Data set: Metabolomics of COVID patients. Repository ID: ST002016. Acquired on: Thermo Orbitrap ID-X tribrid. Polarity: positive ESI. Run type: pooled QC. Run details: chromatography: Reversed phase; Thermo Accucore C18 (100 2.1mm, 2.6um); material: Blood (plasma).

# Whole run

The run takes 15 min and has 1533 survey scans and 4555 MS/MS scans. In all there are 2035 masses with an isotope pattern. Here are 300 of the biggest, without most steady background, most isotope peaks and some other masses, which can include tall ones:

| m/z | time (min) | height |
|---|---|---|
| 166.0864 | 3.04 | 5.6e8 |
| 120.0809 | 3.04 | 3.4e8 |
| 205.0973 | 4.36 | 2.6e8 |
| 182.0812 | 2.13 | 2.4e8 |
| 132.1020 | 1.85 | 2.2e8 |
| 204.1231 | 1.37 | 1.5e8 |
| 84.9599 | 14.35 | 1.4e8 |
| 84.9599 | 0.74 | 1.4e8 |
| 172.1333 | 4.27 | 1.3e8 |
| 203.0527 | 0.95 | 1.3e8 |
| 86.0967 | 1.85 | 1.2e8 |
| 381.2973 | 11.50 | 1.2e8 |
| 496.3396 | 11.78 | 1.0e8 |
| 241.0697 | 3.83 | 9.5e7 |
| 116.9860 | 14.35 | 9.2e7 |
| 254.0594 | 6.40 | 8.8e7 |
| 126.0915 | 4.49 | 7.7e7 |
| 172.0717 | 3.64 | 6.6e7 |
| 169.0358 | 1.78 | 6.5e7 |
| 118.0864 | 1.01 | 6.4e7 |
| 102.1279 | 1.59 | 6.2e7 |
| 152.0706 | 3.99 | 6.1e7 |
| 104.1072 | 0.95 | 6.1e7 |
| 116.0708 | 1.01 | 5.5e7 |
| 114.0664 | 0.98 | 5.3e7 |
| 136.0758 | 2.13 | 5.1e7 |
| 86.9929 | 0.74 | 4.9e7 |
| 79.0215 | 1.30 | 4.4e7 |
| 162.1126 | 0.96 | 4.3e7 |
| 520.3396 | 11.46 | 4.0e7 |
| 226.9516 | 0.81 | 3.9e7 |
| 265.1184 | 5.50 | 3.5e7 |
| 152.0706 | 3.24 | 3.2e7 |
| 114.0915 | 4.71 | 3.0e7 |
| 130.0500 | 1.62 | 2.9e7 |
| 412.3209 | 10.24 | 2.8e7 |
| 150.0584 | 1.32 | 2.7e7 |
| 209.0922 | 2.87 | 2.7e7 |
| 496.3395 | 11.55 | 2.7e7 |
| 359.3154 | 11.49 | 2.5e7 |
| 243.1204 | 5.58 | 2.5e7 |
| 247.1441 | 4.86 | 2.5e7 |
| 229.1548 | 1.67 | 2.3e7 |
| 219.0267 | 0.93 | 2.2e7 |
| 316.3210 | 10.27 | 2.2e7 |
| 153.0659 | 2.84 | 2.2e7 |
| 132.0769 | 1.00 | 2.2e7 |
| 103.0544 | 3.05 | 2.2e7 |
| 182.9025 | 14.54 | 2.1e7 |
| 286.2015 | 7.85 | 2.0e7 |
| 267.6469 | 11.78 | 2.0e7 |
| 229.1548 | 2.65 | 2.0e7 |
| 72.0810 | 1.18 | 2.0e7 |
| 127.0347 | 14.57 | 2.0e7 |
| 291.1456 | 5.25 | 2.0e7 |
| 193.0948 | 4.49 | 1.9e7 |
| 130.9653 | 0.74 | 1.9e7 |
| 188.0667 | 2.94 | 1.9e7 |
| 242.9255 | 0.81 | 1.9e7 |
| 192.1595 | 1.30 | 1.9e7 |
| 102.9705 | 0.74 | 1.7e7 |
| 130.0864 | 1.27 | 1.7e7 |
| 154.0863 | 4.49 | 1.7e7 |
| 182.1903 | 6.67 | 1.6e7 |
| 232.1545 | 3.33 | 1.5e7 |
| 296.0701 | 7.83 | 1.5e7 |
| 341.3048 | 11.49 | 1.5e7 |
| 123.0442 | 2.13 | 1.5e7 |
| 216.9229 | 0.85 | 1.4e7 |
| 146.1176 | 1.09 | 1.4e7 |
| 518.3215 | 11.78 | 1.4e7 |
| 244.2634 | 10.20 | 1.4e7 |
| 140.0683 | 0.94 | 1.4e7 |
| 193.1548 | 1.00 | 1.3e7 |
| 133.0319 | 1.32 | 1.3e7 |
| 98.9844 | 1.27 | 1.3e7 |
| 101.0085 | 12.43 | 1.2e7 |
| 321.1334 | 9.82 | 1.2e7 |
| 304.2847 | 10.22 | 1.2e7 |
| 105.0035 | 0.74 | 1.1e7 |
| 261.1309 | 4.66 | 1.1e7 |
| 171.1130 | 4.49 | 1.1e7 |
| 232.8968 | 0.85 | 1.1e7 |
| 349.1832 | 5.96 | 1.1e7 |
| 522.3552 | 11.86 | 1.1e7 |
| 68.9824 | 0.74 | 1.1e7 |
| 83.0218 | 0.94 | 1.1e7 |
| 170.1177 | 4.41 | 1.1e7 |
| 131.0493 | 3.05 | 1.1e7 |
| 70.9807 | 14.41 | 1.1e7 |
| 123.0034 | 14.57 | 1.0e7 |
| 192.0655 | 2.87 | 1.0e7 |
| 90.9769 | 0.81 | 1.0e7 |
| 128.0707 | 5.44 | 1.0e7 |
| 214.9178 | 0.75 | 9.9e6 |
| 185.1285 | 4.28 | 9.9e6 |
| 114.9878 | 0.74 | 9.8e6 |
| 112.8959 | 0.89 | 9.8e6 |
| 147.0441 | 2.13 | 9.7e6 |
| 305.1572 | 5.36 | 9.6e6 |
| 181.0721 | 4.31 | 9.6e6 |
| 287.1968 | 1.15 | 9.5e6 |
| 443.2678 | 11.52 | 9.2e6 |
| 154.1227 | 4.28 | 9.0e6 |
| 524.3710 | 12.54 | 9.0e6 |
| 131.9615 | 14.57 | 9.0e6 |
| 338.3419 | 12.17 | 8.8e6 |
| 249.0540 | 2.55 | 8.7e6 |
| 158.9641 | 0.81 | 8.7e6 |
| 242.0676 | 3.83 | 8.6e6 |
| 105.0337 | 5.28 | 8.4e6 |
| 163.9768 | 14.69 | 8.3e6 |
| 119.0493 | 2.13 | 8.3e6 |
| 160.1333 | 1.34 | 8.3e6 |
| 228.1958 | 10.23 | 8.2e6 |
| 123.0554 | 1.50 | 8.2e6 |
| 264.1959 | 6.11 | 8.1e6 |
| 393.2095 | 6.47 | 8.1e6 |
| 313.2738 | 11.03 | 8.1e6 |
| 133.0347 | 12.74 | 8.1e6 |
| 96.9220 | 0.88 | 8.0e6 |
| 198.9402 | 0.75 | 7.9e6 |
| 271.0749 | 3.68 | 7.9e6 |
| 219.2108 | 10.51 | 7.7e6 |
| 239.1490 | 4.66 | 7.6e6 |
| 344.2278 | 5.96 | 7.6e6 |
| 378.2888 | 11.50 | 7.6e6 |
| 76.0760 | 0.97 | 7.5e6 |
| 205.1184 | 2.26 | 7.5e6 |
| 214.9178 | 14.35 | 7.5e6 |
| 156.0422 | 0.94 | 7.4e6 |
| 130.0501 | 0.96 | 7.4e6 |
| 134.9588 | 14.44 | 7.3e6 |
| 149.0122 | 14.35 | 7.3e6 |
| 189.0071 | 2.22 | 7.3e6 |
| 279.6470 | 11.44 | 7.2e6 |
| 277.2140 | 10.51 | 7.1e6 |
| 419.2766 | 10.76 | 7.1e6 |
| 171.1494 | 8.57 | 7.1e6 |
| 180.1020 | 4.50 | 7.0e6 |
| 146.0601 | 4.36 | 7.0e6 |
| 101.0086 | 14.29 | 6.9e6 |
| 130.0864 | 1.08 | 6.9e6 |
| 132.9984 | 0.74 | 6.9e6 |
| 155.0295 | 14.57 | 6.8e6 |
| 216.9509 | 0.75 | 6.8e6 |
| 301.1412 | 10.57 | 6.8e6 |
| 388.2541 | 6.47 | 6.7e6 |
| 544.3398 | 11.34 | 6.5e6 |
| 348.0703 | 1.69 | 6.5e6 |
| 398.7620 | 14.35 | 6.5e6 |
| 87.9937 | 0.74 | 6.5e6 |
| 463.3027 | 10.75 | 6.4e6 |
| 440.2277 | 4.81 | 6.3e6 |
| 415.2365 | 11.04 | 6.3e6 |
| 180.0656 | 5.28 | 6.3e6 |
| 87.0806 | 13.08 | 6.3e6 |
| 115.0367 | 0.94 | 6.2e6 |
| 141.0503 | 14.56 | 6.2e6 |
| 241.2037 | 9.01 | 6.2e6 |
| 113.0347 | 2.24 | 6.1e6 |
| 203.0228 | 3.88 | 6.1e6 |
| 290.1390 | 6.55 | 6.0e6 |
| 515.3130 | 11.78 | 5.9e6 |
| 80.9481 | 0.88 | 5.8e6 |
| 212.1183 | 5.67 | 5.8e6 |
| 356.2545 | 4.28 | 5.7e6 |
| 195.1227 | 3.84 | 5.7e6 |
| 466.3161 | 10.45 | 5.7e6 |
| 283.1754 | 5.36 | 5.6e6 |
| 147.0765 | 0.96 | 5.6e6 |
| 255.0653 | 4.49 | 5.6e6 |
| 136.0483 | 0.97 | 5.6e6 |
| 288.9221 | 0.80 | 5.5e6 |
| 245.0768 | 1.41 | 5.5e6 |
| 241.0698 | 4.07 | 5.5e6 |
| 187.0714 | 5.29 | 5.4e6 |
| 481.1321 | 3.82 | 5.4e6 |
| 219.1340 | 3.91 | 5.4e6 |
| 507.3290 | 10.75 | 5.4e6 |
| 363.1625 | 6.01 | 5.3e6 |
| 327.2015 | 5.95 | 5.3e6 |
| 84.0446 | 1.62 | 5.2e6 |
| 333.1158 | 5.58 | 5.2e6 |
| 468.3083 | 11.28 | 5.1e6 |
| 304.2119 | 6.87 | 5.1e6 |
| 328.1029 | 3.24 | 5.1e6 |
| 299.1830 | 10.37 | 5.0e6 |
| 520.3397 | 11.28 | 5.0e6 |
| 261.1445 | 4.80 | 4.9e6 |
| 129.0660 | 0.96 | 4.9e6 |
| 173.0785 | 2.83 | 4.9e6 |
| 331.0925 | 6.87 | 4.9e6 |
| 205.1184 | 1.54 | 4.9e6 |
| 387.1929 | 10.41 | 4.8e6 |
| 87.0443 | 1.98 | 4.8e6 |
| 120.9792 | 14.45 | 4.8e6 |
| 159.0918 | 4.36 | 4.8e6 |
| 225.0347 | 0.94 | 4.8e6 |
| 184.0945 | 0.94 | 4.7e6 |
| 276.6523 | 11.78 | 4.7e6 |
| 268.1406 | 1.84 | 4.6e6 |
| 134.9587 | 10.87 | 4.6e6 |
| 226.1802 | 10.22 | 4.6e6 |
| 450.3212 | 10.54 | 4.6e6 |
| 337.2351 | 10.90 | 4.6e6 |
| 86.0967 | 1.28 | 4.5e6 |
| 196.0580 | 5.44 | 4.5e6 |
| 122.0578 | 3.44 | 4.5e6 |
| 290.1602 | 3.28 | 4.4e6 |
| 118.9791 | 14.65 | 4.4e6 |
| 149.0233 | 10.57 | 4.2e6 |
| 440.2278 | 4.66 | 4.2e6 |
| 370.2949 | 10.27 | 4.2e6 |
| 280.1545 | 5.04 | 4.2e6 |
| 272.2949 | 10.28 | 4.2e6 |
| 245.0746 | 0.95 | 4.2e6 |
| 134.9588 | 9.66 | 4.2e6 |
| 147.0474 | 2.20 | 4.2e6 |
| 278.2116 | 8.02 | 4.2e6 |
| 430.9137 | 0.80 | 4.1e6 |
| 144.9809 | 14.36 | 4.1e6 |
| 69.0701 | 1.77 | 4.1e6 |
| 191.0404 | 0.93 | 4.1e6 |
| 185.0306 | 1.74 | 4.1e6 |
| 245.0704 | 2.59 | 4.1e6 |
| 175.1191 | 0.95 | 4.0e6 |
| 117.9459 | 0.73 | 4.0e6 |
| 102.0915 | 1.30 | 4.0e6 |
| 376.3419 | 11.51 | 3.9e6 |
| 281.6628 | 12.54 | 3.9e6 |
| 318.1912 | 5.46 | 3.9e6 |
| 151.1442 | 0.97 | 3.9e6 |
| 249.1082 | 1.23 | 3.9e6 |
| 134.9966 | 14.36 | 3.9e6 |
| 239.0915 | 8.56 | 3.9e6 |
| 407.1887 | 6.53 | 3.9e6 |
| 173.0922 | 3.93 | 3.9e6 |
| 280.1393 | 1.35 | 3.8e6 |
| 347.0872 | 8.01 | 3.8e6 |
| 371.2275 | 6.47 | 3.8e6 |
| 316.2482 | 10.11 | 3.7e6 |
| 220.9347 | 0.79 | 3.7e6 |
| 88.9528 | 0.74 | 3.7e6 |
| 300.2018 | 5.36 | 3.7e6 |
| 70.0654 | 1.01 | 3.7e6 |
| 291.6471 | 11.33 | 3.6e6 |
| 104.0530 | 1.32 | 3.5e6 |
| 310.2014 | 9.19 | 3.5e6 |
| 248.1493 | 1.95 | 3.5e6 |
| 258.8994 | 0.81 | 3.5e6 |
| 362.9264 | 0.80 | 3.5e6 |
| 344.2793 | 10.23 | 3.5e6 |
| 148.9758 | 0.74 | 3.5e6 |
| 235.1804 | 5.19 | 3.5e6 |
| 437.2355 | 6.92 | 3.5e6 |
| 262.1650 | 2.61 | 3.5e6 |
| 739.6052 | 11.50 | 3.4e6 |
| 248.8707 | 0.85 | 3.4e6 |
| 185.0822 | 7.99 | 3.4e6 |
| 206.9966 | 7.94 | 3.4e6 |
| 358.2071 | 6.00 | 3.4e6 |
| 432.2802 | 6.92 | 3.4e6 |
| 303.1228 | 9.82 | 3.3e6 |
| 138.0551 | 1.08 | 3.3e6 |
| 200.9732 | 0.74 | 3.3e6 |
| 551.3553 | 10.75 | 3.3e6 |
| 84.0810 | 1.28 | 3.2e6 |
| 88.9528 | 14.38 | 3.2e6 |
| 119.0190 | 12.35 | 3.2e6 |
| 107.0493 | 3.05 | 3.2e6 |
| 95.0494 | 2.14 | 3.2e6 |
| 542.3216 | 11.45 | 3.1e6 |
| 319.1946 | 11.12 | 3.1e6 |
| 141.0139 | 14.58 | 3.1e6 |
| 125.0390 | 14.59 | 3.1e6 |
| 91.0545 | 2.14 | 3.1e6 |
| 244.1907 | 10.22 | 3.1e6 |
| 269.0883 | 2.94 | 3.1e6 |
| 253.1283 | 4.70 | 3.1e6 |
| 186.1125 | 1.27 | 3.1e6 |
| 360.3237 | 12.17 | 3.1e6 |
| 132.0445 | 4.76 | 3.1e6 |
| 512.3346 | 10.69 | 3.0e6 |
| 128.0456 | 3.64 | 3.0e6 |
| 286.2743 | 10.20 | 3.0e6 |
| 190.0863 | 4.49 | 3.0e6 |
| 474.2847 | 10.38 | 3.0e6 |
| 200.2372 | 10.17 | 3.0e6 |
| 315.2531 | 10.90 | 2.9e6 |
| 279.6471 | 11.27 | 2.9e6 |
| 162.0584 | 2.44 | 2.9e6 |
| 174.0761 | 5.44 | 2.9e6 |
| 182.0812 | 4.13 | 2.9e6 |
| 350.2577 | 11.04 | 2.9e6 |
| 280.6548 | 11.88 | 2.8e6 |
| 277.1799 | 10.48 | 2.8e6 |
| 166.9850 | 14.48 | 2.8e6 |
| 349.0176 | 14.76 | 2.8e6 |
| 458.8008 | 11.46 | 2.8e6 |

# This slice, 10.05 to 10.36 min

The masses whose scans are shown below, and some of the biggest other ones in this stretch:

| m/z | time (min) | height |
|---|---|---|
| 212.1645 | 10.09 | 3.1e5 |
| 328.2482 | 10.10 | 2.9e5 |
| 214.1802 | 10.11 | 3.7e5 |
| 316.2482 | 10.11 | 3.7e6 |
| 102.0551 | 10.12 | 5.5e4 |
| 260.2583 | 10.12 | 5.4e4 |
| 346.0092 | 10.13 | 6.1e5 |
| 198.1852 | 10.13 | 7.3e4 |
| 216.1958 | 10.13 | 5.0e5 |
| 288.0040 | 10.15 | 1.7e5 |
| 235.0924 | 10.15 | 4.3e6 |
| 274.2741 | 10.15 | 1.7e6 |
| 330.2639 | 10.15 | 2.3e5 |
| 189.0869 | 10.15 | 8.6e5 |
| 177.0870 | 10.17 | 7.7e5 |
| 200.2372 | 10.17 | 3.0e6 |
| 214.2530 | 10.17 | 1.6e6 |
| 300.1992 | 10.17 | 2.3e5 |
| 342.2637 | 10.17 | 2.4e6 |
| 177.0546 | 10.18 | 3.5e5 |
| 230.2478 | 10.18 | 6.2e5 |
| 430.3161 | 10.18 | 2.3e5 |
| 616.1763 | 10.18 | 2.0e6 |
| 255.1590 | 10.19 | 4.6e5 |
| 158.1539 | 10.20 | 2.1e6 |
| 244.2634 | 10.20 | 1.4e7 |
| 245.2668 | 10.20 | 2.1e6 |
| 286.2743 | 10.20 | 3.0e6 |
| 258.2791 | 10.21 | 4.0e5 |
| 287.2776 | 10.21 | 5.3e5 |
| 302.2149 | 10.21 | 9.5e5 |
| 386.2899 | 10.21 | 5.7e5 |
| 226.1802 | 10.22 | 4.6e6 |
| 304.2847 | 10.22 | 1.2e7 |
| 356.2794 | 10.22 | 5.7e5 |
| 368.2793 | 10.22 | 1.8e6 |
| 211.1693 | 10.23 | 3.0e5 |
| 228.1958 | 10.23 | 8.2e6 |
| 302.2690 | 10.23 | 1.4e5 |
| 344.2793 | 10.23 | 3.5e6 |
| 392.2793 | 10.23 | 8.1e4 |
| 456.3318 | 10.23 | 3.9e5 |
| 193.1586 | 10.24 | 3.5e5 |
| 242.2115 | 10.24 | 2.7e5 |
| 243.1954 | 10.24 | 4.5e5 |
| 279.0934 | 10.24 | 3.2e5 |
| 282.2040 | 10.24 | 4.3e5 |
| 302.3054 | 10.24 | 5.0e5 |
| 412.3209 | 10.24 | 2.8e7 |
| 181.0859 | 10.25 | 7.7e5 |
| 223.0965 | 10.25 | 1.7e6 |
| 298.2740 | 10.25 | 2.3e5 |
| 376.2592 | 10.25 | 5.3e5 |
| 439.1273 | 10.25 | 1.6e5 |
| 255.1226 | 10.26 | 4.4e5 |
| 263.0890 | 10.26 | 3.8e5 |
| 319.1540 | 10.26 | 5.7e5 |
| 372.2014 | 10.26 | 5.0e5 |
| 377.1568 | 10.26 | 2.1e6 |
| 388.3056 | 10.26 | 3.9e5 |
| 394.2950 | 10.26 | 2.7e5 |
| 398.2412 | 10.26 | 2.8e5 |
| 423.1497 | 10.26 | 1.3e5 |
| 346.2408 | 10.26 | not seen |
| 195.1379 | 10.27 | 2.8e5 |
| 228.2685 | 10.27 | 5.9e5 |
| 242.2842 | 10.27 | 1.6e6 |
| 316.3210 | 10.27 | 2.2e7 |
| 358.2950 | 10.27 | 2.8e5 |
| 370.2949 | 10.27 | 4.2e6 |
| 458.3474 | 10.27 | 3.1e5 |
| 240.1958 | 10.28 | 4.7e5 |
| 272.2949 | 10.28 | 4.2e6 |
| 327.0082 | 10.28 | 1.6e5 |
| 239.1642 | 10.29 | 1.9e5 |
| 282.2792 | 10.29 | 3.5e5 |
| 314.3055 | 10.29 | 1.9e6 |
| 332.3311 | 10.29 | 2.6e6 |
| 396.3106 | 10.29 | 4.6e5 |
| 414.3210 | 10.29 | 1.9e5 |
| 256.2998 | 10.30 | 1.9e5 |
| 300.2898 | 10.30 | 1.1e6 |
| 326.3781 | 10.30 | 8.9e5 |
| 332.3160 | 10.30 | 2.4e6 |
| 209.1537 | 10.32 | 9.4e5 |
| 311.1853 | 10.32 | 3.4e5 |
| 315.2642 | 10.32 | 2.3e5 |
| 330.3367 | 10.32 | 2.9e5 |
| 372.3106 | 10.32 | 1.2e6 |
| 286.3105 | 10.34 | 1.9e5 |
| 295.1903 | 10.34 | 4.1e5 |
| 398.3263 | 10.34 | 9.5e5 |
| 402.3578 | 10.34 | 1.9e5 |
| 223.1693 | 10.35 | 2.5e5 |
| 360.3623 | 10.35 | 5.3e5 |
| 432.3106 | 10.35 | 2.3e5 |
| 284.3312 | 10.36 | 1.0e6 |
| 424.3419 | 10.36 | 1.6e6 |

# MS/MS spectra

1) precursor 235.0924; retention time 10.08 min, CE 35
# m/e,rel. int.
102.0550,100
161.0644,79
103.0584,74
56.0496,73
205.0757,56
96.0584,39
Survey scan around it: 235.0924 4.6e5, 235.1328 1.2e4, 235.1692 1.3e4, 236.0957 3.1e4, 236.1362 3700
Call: The ion is C8H15N2O6+. This scan alone may not settle the call.

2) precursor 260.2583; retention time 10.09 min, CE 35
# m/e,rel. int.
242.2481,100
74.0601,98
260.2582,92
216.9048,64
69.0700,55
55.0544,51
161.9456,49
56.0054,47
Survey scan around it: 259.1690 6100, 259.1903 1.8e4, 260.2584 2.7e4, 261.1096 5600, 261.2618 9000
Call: The ion is C15H34NO2+.
Fragment ions:
  m/z 260.2582 C15H34NO2+ precursor
  m/z 242.2481 C15H32NO+
  m/z 74.0601 C3H8NO+
  m/z 69.0700 C5H9+
  m/z 55.0544 C4H7+

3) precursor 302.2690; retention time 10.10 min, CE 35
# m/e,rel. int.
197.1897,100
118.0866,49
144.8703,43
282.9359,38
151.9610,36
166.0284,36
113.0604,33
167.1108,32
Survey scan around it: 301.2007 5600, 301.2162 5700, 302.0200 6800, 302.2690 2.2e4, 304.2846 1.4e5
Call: The ion is C17H36NO3+.

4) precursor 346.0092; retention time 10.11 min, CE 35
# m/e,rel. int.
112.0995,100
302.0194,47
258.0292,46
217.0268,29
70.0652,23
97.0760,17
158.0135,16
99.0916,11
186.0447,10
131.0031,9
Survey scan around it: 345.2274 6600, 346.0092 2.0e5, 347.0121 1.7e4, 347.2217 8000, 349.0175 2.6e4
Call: Mass differences fit CO2 to 302.0194. By mass alone: 99.0916 C5H11N2+, 97.0760 C5H9N2+, 70.0652 C4H8N+. Possible markers: 70.0652 (proline immonium).

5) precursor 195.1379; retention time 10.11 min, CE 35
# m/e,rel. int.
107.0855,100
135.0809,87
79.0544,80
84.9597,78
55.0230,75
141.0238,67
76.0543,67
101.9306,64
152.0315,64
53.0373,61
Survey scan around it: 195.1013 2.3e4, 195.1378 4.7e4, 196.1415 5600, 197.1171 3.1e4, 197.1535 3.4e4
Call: The ion is C12H19O2+. Much of the strong signal is not assigned to this ion.

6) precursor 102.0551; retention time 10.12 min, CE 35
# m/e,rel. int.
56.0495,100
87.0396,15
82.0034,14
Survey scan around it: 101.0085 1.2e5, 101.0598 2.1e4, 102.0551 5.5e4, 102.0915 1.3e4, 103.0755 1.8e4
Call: The ion is C4H8NO2+. Likely class: Carboxylic acids and derivatives. Possibly formed in the source.
Fragment ions:
  m/z 56.0495 C3H6N+

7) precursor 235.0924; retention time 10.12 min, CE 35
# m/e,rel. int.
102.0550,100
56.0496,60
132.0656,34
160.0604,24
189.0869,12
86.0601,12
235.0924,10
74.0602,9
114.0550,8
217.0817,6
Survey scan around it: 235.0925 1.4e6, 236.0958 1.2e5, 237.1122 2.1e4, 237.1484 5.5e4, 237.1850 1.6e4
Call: Likely Ethylenediaminetriacetic acid, O=C(O)CNCCN(CC(=O)O)CC(=O)O (C8H14N2O6, [M+H]+).
Fragment ions:
  m/z 235.0924 C8H15N2O6+ precursor
  m/z 217.0817 C8H13N2O5+
  m/z 189.0869 C7H13N2O4+
  m/z 160.0604 C6H10NO4+ (*CCN(CC(=O)O)CC(=O)O)
  m/z 132.0656 C5H10NO3+
  m/z 114.0550 C5H8NO2+
  m/z 102.0550 C4H8NO2+ (*CCNCC(=O)O)
  m/z 86.0601 C4H8NO+
  m/z 74.0602 C3H8NO+
  m/z 56.0496 C3H6N+
Chance of each structure for C8H14N2O6 [M+H]+:
  Ethylenediaminetriacetic acid, O=C(O)CNCCN(CC(=O)O)CC(=O)O 0.71
  none of these 0.29

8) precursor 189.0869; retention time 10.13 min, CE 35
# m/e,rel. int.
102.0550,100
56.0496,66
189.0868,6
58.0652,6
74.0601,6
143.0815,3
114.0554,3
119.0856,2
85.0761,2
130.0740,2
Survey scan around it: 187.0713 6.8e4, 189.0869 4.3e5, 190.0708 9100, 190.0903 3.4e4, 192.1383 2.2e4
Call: The ion is C7H13N2O4+. Possibly formed in the source.
Fragment ions:
  m/z 189.0868 C7H13N2O4+ precursor
  m/z 102.0550 C4H8NO2+
  m/z 74.0601 C3H8NO+
  m/z 58.0652 C3H8N+
  m/z 56.0496 C3H6N+

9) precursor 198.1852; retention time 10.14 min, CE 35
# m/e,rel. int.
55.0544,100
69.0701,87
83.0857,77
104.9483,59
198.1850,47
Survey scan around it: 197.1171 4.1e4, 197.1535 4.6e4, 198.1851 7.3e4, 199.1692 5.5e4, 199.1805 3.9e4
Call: The ion is C12H24NO+.
Fragment ions:
  m/z 198.1850 C12H24NO+ precursor
  m/z 83.0857 C6H11+
  m/z 69.0701 C5H9+
  m/z 55.0544 C4H7+

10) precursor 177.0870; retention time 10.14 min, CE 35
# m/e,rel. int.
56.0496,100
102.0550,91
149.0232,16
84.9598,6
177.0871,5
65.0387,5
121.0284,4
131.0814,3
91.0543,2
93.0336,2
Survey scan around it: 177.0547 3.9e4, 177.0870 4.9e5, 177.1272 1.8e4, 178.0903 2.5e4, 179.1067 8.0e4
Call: Likely Ethylenediaminediacetic acid, O=C(O)CNCCNCC(=O)O (C6H12N2O4, [M+H]+). Likely class: Carboxylic acids and derivatives.
Fragment ions:
  m/z 177.0871 C6H13N2O4+ precursor
  m/z 102.0550 C4H8NO2+ (*CCNCC(=O)O)
  m/z 65.0387 C5H5+
  m/z 56.0496 C3H6N+
Chance of each structure for C6H12N2O4 [M+H]+:
  Ethylenediaminediacetic acid, O=C(O)CNCCNCC(=O)O 0.80
  none of these 0.20

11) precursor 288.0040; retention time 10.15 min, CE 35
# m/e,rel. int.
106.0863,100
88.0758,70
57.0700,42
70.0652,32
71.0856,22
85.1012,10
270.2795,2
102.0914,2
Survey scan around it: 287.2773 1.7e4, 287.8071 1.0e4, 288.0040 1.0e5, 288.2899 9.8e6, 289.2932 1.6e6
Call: Formula candidates: C6H12NO8P2+ 0.09. By mass alone: 85.1012 C6H13+, 71.0856 C5H11+, 70.0652 C4H8N+, 57.0700 C4H9+. Possible markers: 70.0652 (proline immonium). The spectrum may be mixed.

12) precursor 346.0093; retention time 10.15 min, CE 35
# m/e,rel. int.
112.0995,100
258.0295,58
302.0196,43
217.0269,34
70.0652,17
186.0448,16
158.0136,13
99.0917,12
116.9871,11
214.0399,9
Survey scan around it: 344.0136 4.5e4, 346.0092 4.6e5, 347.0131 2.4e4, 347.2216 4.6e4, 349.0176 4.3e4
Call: Mass differences fit CO2 to 302.0196. By mass alone: 99.0917 C5H11N2+, 70.0652 C4H8N+. Possible markers: 70.0652 (proline immonium).

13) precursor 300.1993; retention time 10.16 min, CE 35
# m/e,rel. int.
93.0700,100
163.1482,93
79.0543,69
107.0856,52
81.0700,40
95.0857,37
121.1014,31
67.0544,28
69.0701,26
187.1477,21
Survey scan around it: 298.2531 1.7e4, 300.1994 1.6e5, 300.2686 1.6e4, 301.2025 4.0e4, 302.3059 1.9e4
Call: The ion is C16H30NO2S+.
Fragment ions:
  m/z 187.1477 C14H19+
  m/z 163.1482 C12H19+
  m/z 121.1014 C9H13+
  m/z 107.0856 C8H11+
  m/z 95.0857 C7H11+
  m/z 93.0700 C7H9+
  m/z 81.0700 C6H9+
  m/z 79.0543 C6H7+
  m/z 69.0701 C5H9+
  m/z 67.0544 C5H7+

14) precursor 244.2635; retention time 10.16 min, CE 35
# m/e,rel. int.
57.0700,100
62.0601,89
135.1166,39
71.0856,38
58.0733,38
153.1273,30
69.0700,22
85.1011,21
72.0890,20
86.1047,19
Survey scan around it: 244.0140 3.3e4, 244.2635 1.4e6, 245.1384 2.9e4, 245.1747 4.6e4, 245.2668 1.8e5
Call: C15H34NO+; most likely C15H33NO as [M+H]+. No structure assigned.
Fragment ions:
  m/z 85.1011 C6H13+
  m/z 71.0856 C5H11+
  m/z 69.0700 C5H9+
  m/z 62.0601 C2H8NO+
  m/z 57.0700 C4H9+
Chance of each structure for C15H33NO [M+H]+:
  2-(tridecan-2-ylamino)ethanol, CCCCCCCCCCCC(C)NCCO 0.31
  none of these 0.69

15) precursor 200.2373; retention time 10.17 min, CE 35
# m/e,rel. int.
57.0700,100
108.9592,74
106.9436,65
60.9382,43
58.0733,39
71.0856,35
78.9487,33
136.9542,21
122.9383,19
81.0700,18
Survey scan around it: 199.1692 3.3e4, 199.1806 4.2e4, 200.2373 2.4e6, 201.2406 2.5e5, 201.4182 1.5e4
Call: Best ion formula, uncertain: C13H30N+. Much of the strong signal is not assigned to this ion.

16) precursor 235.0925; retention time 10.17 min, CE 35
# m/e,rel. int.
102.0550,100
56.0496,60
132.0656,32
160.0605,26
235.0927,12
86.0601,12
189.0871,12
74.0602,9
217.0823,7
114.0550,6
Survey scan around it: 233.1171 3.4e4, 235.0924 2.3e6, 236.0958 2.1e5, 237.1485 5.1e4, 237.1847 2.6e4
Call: Likely Ethylenediaminetriacetic acid, O=C(O)CNCCN(CC(=O)O)CC(=O)O (C8H14N2O6, [M+H]+).
Fragment ions:
  m/z 235.0927 C8H15N2O6+ precursor
  m/z 217.0823 C8H13N2O5+
  m/z 189.0871 C7H13N2O4+
  m/z 160.0605 C6H10NO4+ (*CCN(CC(=O)O)CC(=O)O)
  m/z 132.0656 C5H10NO3+
  m/z 114.0550 C5H8NO2+
  m/z 102.0550 C4H8NO2+ (*CCNCC(=O)O)
  m/z 86.0601 C4H8NO+
  m/z 74.0602 C3H8NO+
  m/z 56.0496 C3H6N+
Chance of each structure for C8H14N2O6 [M+H]+:
  Ethylenediaminetriacetic acid, O=C(O)CNCCN(CC(=O)O)CC(=O)O 0.71
  none of these 0.29

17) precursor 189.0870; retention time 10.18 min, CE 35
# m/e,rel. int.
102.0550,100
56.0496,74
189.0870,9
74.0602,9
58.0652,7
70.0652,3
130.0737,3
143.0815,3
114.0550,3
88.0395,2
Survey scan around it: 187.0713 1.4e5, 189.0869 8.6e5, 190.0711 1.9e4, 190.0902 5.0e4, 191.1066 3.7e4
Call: The ion is C7H13N2O4+. Likely class: Carboxylic acids and derivatives. Possibly formed in the source.
Fragment ions:
  m/z 189.0870 C7H13N2O4+ precursor
  m/z 102.0550 C4H8NO2+
  m/z 74.0602 C3H8NO+
  m/z 58.0652 C3H8N+
  m/z 56.0496 C3H6N+

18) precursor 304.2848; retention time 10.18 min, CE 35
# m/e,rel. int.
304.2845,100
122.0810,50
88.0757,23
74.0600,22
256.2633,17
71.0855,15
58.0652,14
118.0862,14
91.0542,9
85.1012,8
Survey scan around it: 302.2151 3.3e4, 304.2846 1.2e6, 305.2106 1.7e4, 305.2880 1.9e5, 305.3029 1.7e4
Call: The ion is C17H38NO3+.
Fragment ions:
  m/z 304.2845 C17H38NO3+ precursor
  m/z 256.2633 C16H34NO+
  m/z 122.0810 C4H12NO3+
  m/z 118.0862 C5H12NO2+
  m/z 91.0542 C7H7+
  m/z 88.0757 C4H10NO+
  m/z 85.1012 C6H13+
  m/z 74.0600 C3H8NO+
  m/z 71.0855 C5H11+
  m/z 58.0652 C3H8N+

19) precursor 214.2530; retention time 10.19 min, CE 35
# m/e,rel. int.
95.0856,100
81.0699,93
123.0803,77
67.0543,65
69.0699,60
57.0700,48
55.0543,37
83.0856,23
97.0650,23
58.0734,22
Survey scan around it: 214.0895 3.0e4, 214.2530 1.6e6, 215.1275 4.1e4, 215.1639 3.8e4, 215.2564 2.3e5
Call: The ion is C14H32N+.

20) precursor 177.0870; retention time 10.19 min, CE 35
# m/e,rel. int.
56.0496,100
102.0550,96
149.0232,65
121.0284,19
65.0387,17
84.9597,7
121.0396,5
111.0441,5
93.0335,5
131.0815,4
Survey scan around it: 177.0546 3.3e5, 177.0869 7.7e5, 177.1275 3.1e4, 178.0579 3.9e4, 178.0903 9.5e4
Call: Likely Ethylenediaminediacetic acid, O=C(O)CNCCNCC(=O)O (C6H12N2O4, [M+H]+).
Fragment ions:
  m/z 131.0815 C5H11N2O2+
  m/z 102.0550 C4H8NO2+ (*CCNCC(=O)O)
  m/z 65.0387 C5H5+
  m/z 56.0496 C3H6N+
Chance of each structure for C6H12N2O4 [M+H]+:
  Ethylenediaminediacetic acid, O=C(O)CNCCNCC(=O)O 0.78
  none of these 0.22

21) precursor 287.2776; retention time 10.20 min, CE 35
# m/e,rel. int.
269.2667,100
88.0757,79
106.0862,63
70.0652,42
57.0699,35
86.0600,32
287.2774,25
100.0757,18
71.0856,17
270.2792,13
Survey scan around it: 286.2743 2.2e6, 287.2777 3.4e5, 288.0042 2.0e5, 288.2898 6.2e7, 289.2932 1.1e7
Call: C17H36NO2+; most likely C17H35NO2 as [M+H]+. No structure assigned. The selected precursor is its M+1 isotope peak.

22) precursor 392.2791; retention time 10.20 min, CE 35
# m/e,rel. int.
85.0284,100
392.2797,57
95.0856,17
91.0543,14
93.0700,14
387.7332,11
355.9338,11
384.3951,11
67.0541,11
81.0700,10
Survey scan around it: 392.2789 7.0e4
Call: Best ion formula, uncertain: C23H38NO4+.
Fragment ions:
  m/z 392.2797 C23H38NO4+ precursor
  m/z 95.0856 C7H11+
  m/z 93.0700 C7H9+
  m/z 91.0543 C7H7+
  m/z 85.0284 C4H5O2+
  m/z 81.0700 C6H9+
  m/z 67.0541 C5H7+

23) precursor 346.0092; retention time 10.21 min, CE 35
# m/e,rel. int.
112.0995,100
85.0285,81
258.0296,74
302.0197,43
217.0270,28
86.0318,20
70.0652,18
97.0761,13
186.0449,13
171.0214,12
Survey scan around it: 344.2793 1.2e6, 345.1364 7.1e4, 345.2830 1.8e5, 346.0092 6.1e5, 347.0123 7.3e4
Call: Mass differences fit CO2 to 302.0197. By mass alone: 97.0761 C5H9N2+, 85.0285 C4H5O2+, 70.0652 C4H8N+. Possible markers: 70.0652 (proline immonium).

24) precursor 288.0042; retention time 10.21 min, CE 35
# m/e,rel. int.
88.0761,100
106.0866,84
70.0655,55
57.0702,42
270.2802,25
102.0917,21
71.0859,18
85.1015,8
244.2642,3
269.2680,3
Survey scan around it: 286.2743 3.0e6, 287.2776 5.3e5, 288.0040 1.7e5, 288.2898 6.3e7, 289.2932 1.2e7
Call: By mass alone: 85.1015 C6H13+, 71.0859 C5H11+, 70.0655 C4H8N+, 57.0702 C4H9+. Possible markers: 70.0655 (proline immonium). The spectrum may be mixed.

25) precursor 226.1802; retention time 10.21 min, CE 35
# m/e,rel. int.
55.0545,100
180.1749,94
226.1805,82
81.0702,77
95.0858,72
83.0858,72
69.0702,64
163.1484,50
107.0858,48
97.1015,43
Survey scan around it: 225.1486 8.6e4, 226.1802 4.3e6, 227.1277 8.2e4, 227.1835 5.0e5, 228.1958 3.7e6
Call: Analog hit: FA 13:1;O2 | [M+H-H2O]+ | delta -0.9840 | +HN -O. Ion formula C13H24NO2+. Suggests O replaced by NH (such as acid to amide). The link is tentative.
Fragment ions:
  m/z 226.1805 C13H24NO2+ precursor
  m/z 180.1749 C12H22N+
  m/z 163.1484 C12H19+
  m/z 107.0858 C8H11+
  m/z 97.1015 C7H13+
  m/z 95.0858 C7H11+
  m/z 83.0858 C6H11+
  m/z 81.0702 C6H9+
  m/z 69.0702 C5H9+
  m/z 55.0545 C4H7+

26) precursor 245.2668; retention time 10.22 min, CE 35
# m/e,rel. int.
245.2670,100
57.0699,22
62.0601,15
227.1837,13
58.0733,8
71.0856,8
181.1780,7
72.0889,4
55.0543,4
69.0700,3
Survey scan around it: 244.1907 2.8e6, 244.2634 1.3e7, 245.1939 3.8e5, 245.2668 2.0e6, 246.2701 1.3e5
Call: C15H34NO+; most likely C15H33NO as [M+H]+. No structure assigned. The selected precursor is its M+1 isotope peak.

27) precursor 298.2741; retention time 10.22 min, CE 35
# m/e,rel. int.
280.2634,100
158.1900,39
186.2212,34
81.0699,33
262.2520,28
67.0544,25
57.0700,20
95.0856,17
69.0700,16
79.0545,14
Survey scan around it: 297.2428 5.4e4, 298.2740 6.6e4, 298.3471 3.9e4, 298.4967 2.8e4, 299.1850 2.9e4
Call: The ion is C18H36NO2+.
Fragment ions:
  m/z 280.2634 C18H34NO+
  m/z 186.2212 C12H28N+
  m/z 158.1900 C10H24N+
  m/z 95.0856 C7H11+
  m/z 81.0699 C6H9+
  m/z 79.0545 C6H7+
  m/z 69.0700 C5H9+
  m/z 67.0544 C5H7+
  m/z 57.0700 C4H9+
Chance of each structure for C18H35NO2 [M+H]+:
  8-(3-octylaziridin-2-yl)octanoic acid, CCCCCCCCC1NC1CCCCCCCC(=O)O 0.06
  Cassine, CC(=O)CCCCCCCCCCC1CCC(O)C(C)N1 0.05
  18-aminooctadec-9-enoic acid, NCCCCCCCCC=CCCCCCCCC(=O)O 0.03
  none of these 0.86

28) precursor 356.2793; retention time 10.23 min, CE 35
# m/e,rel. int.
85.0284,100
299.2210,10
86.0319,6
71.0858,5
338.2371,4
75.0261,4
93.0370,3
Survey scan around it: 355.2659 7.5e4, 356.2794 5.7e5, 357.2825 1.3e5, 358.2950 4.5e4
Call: Best ion formula, uncertain: C20H38NO4+.
Fragment ions:
  m/z 299.2210 C17H31O4+
  m/z 85.0284 C4H5O2+
  m/z 71.0858 C5H11+

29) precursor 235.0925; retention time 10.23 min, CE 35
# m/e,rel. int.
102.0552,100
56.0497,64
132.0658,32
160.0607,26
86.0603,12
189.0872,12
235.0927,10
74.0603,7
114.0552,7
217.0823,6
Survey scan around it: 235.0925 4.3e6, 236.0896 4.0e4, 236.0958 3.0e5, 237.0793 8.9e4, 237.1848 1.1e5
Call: Likely Ethylenediaminetriacetic acid, O=C(O)CNCCN(CC(=O)O)CC(=O)O (C8H14N2O6, [M+H]+).
Fragment ions:
  m/z 235.0927 C8H15N2O6+ precursor
  m/z 217.0823 C8H13N2O5+
  m/z 189.0872 C7H13N2O4+
  m/z 160.0607 C6H10NO4+ (*CCN(CC(=O)O)CC(=O)O)
  m/z 132.0658 C5H10NO3+
  m/z 114.0552 C5H8NO2+
  m/z 102.0552 C4H8NO2+ (*CCNCC(=O)O)
  m/z 86.0603 C4H8NO+
  m/z 74.0603 C3H8NO+
  m/z 56.0497 C3H6N+
Chance of each structure for C8H14N2O6 [M+H]+:
  Ethylenediaminetriacetic acid, O=C(O)CNCCN(CC(=O)O)CC(=O)O 0.71
  none of these 0.29

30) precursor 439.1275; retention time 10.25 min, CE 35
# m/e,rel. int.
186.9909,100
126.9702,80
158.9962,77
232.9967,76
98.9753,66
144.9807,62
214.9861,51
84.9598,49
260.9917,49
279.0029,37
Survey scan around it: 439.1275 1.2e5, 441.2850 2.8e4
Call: Unassigned.

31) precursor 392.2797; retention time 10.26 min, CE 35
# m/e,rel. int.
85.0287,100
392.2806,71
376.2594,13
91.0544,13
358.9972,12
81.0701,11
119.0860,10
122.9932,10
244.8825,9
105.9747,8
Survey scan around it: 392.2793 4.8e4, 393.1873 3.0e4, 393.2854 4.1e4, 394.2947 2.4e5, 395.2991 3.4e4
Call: By mass alone: 119.0860 C9H11+, 91.0544 C7H7+, 85.0287 C4H5O2+, 81.0701 C6H9+.

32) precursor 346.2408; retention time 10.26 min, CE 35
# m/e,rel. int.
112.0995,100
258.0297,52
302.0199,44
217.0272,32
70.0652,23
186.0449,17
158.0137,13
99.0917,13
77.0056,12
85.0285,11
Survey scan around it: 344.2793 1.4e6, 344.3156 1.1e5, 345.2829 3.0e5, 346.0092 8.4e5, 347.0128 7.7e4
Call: By mass alone: 99.0917 C5H11N2+, 85.0285 C4H5O2+, 70.0652 C4H8N+. Possible markers: 70.0652 (proline immonium).

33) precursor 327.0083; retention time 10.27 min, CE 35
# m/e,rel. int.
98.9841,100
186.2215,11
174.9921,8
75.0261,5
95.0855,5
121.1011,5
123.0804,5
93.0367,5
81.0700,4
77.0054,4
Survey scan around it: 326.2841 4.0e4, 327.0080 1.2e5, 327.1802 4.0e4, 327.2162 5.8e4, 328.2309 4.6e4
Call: The ion is C9H19Cl3O4P+.
Fragment ions:
  m/z 123.0804 C8H11O+
  m/z 121.1011 C9H13+
  m/z 95.0855 C7H11+
  m/z 81.0700 C6H9+

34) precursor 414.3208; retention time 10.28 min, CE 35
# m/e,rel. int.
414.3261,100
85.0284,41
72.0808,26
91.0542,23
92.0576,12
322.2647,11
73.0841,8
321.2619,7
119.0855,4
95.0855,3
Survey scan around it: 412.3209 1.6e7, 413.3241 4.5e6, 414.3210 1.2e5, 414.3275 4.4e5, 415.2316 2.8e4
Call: Formula candidates: C23H44NO5+ 0.08. By mass alone: 119.0855 C9H11+, 95.0855 C7H11+, 91.0542 C7H7+, 85.0284 C4H5O2+, 72.0808 C4H10N+. Possible markers: 91.0542 (benzyl or tropylium). The spectrum may be mixed.

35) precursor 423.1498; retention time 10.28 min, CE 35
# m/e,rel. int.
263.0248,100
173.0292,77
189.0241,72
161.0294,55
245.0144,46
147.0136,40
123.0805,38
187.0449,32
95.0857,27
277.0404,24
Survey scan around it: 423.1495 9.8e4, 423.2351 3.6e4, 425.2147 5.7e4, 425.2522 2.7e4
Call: By mass alone: 123.0805 C8H11O+, 95.0857 C7H11+.

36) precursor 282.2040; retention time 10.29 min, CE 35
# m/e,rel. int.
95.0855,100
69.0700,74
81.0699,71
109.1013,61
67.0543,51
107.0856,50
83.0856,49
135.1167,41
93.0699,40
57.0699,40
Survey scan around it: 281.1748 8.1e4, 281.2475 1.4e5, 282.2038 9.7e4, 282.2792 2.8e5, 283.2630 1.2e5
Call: By mass alone: 83.0856 C6H11+, 81.0699 C6H9+, 69.0700 C5H9+, 67.0543 C5H7+, 57.0699 C4H9+. The spectrum may be mixed.

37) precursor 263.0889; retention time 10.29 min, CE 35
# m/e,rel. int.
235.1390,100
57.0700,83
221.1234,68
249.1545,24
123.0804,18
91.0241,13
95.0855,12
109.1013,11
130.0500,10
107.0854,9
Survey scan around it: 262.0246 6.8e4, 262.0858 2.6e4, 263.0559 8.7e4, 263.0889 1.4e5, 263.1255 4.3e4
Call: By mass alone: 130.0500 C5H8NO3+, 123.0804 C8H11O+, 109.1013 C8H13+, 107.0854 C8H11+, 95.0855 C7H11+, 57.0700 C4H9+.

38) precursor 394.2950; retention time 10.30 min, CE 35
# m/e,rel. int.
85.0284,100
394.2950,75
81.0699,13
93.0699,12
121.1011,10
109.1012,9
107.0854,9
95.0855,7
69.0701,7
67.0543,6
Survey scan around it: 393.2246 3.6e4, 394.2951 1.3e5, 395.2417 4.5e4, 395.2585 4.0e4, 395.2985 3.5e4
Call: The ion is C23H40NO4+.
Fragment ions:
  m/z 394.2950 C23H40NO4+ precursor
  m/z 121.1011 C9H13+
  m/z 109.1012 C8H13+
  m/z 107.0854 C8H11+
  m/z 95.0855 C7H11+
  m/z 93.0699 C7H9+
  m/z 85.0284 C4H5O2+
  m/z 81.0699 C6H9+
  m/z 69.0701 C5H9+
  m/z 67.0543 C5H7+

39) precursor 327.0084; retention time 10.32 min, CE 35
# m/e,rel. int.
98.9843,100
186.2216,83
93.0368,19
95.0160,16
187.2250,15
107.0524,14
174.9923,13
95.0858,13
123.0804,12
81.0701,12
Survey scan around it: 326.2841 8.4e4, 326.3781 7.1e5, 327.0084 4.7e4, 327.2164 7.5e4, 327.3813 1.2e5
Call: Best ion formula, uncertain: C9H19Cl3O4P+. The spectrum may be mixed.

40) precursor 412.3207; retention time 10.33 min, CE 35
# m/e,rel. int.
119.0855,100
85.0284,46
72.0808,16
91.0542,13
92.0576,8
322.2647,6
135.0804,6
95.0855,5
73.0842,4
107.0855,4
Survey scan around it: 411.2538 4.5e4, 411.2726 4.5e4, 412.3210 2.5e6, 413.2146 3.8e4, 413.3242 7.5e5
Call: Best ion formula, uncertain: C27H42NO2+.
Fragment ions:
  m/z 135.0804 C9H11O+
  m/z 119.0855 C9H11+
  m/z 95.0855 C7H11+
  m/z 91.0542 C7H7+
  m/z 85.0284 C4H5O2+
  m/z 72.0808 C4H10N+

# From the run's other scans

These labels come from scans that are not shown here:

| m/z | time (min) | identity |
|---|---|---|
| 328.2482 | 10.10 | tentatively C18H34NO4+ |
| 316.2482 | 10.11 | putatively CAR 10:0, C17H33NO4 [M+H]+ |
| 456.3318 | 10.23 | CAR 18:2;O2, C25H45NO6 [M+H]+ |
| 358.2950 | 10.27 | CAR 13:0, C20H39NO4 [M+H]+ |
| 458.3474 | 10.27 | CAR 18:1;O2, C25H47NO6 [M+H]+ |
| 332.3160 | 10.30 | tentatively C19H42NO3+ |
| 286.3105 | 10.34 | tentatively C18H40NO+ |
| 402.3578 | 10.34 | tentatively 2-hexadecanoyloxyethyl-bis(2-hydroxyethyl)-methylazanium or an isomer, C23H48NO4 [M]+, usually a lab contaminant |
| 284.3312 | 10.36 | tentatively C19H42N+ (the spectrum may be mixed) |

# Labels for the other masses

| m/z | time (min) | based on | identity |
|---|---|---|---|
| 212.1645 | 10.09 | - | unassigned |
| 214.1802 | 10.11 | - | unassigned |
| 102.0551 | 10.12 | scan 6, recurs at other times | C4H8NO2+ (perhaps background, or a peak's tail) |
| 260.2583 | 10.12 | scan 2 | C15H34NO2+ |
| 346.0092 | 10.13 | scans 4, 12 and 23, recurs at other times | unassigned (perhaps background, or a peak's tail) |
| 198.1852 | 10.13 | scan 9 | C12H24NO+ |
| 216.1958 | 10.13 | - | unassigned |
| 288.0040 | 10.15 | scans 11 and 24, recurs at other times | unassigned (perhaps background, or a peak's tail) |
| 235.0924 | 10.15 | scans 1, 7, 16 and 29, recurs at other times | likely Ethylenediaminetriacetic acid, C8H14N2O6 [M+H]+ (perhaps background, or a peak's tail) |
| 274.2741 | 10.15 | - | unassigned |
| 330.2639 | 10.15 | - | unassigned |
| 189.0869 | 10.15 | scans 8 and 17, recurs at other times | C7H13N2O4+ (perhaps background, or a peak's tail) |
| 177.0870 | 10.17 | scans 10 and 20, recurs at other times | likely Ethylenediaminediacetic acid, C6H12N2O4 [M+H]+ (perhaps background, or a peak's tail) |
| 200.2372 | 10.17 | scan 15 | tentatively C13H30N+ (the spectrum may be mixed) |
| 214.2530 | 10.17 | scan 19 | probably C14H32N+ |
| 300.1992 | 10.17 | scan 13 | C16H30NO2S+ |
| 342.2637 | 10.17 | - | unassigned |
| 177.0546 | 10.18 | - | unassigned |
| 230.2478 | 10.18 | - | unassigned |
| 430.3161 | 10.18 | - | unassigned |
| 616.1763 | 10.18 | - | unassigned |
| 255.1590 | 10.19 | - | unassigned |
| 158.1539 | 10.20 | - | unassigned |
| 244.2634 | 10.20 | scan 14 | probably C15H33NO [M+H]+ |
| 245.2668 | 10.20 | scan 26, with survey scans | probably an isotope peak of 244.2634 |
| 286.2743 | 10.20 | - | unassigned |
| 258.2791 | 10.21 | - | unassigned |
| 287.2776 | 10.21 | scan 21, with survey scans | probably an isotope peak of 286.2743 |
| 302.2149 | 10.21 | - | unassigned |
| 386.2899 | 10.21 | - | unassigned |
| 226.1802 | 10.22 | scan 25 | C13H24NO2+ |
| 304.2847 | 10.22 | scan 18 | C17H38NO3+ |
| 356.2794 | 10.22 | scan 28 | tentatively C20H38NO4+ |
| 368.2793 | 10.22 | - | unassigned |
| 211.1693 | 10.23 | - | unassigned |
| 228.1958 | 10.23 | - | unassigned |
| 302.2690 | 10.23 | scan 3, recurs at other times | probably C17H36NO3+ (perhaps background, or a peak's tail) |
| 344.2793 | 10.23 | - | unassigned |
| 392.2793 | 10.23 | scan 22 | tentatively C23H38NO4+ |
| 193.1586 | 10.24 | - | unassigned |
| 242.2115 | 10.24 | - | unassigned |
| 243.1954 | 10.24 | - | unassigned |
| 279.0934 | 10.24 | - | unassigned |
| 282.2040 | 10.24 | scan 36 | unassigned |
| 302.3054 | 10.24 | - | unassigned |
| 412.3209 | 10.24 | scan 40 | tentatively C27H42NO2+ |
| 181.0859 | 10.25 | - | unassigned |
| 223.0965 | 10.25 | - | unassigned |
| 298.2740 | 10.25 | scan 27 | C18H36NO2+ |
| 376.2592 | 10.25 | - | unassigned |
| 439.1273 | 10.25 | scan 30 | unassigned |
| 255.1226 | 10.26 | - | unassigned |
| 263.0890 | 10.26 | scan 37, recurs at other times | unassigned (perhaps background, or a peak's tail) |
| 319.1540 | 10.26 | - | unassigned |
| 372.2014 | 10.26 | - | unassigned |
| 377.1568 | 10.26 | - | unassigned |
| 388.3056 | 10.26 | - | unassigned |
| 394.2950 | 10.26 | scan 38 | C23H40NO4+ |
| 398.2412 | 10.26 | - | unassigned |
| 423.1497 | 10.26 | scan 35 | unassigned |
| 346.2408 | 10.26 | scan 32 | unassigned |
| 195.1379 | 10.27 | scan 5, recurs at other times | probably C12H19O2+ (the spectrum may be mixed) (perhaps background, or a peak's tail) |
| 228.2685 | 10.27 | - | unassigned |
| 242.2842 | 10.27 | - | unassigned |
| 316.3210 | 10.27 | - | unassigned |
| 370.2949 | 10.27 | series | probably an ethoxylated polymer, one of a series 44.026 Da apart in neutral mass |
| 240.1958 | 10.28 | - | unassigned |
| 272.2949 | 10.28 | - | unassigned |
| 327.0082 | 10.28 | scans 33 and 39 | C9H19Cl3O4P+ |
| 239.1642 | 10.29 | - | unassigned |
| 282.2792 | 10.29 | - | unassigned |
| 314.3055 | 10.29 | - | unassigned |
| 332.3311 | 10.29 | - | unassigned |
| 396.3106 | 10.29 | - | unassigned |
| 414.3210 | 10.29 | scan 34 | unassigned |
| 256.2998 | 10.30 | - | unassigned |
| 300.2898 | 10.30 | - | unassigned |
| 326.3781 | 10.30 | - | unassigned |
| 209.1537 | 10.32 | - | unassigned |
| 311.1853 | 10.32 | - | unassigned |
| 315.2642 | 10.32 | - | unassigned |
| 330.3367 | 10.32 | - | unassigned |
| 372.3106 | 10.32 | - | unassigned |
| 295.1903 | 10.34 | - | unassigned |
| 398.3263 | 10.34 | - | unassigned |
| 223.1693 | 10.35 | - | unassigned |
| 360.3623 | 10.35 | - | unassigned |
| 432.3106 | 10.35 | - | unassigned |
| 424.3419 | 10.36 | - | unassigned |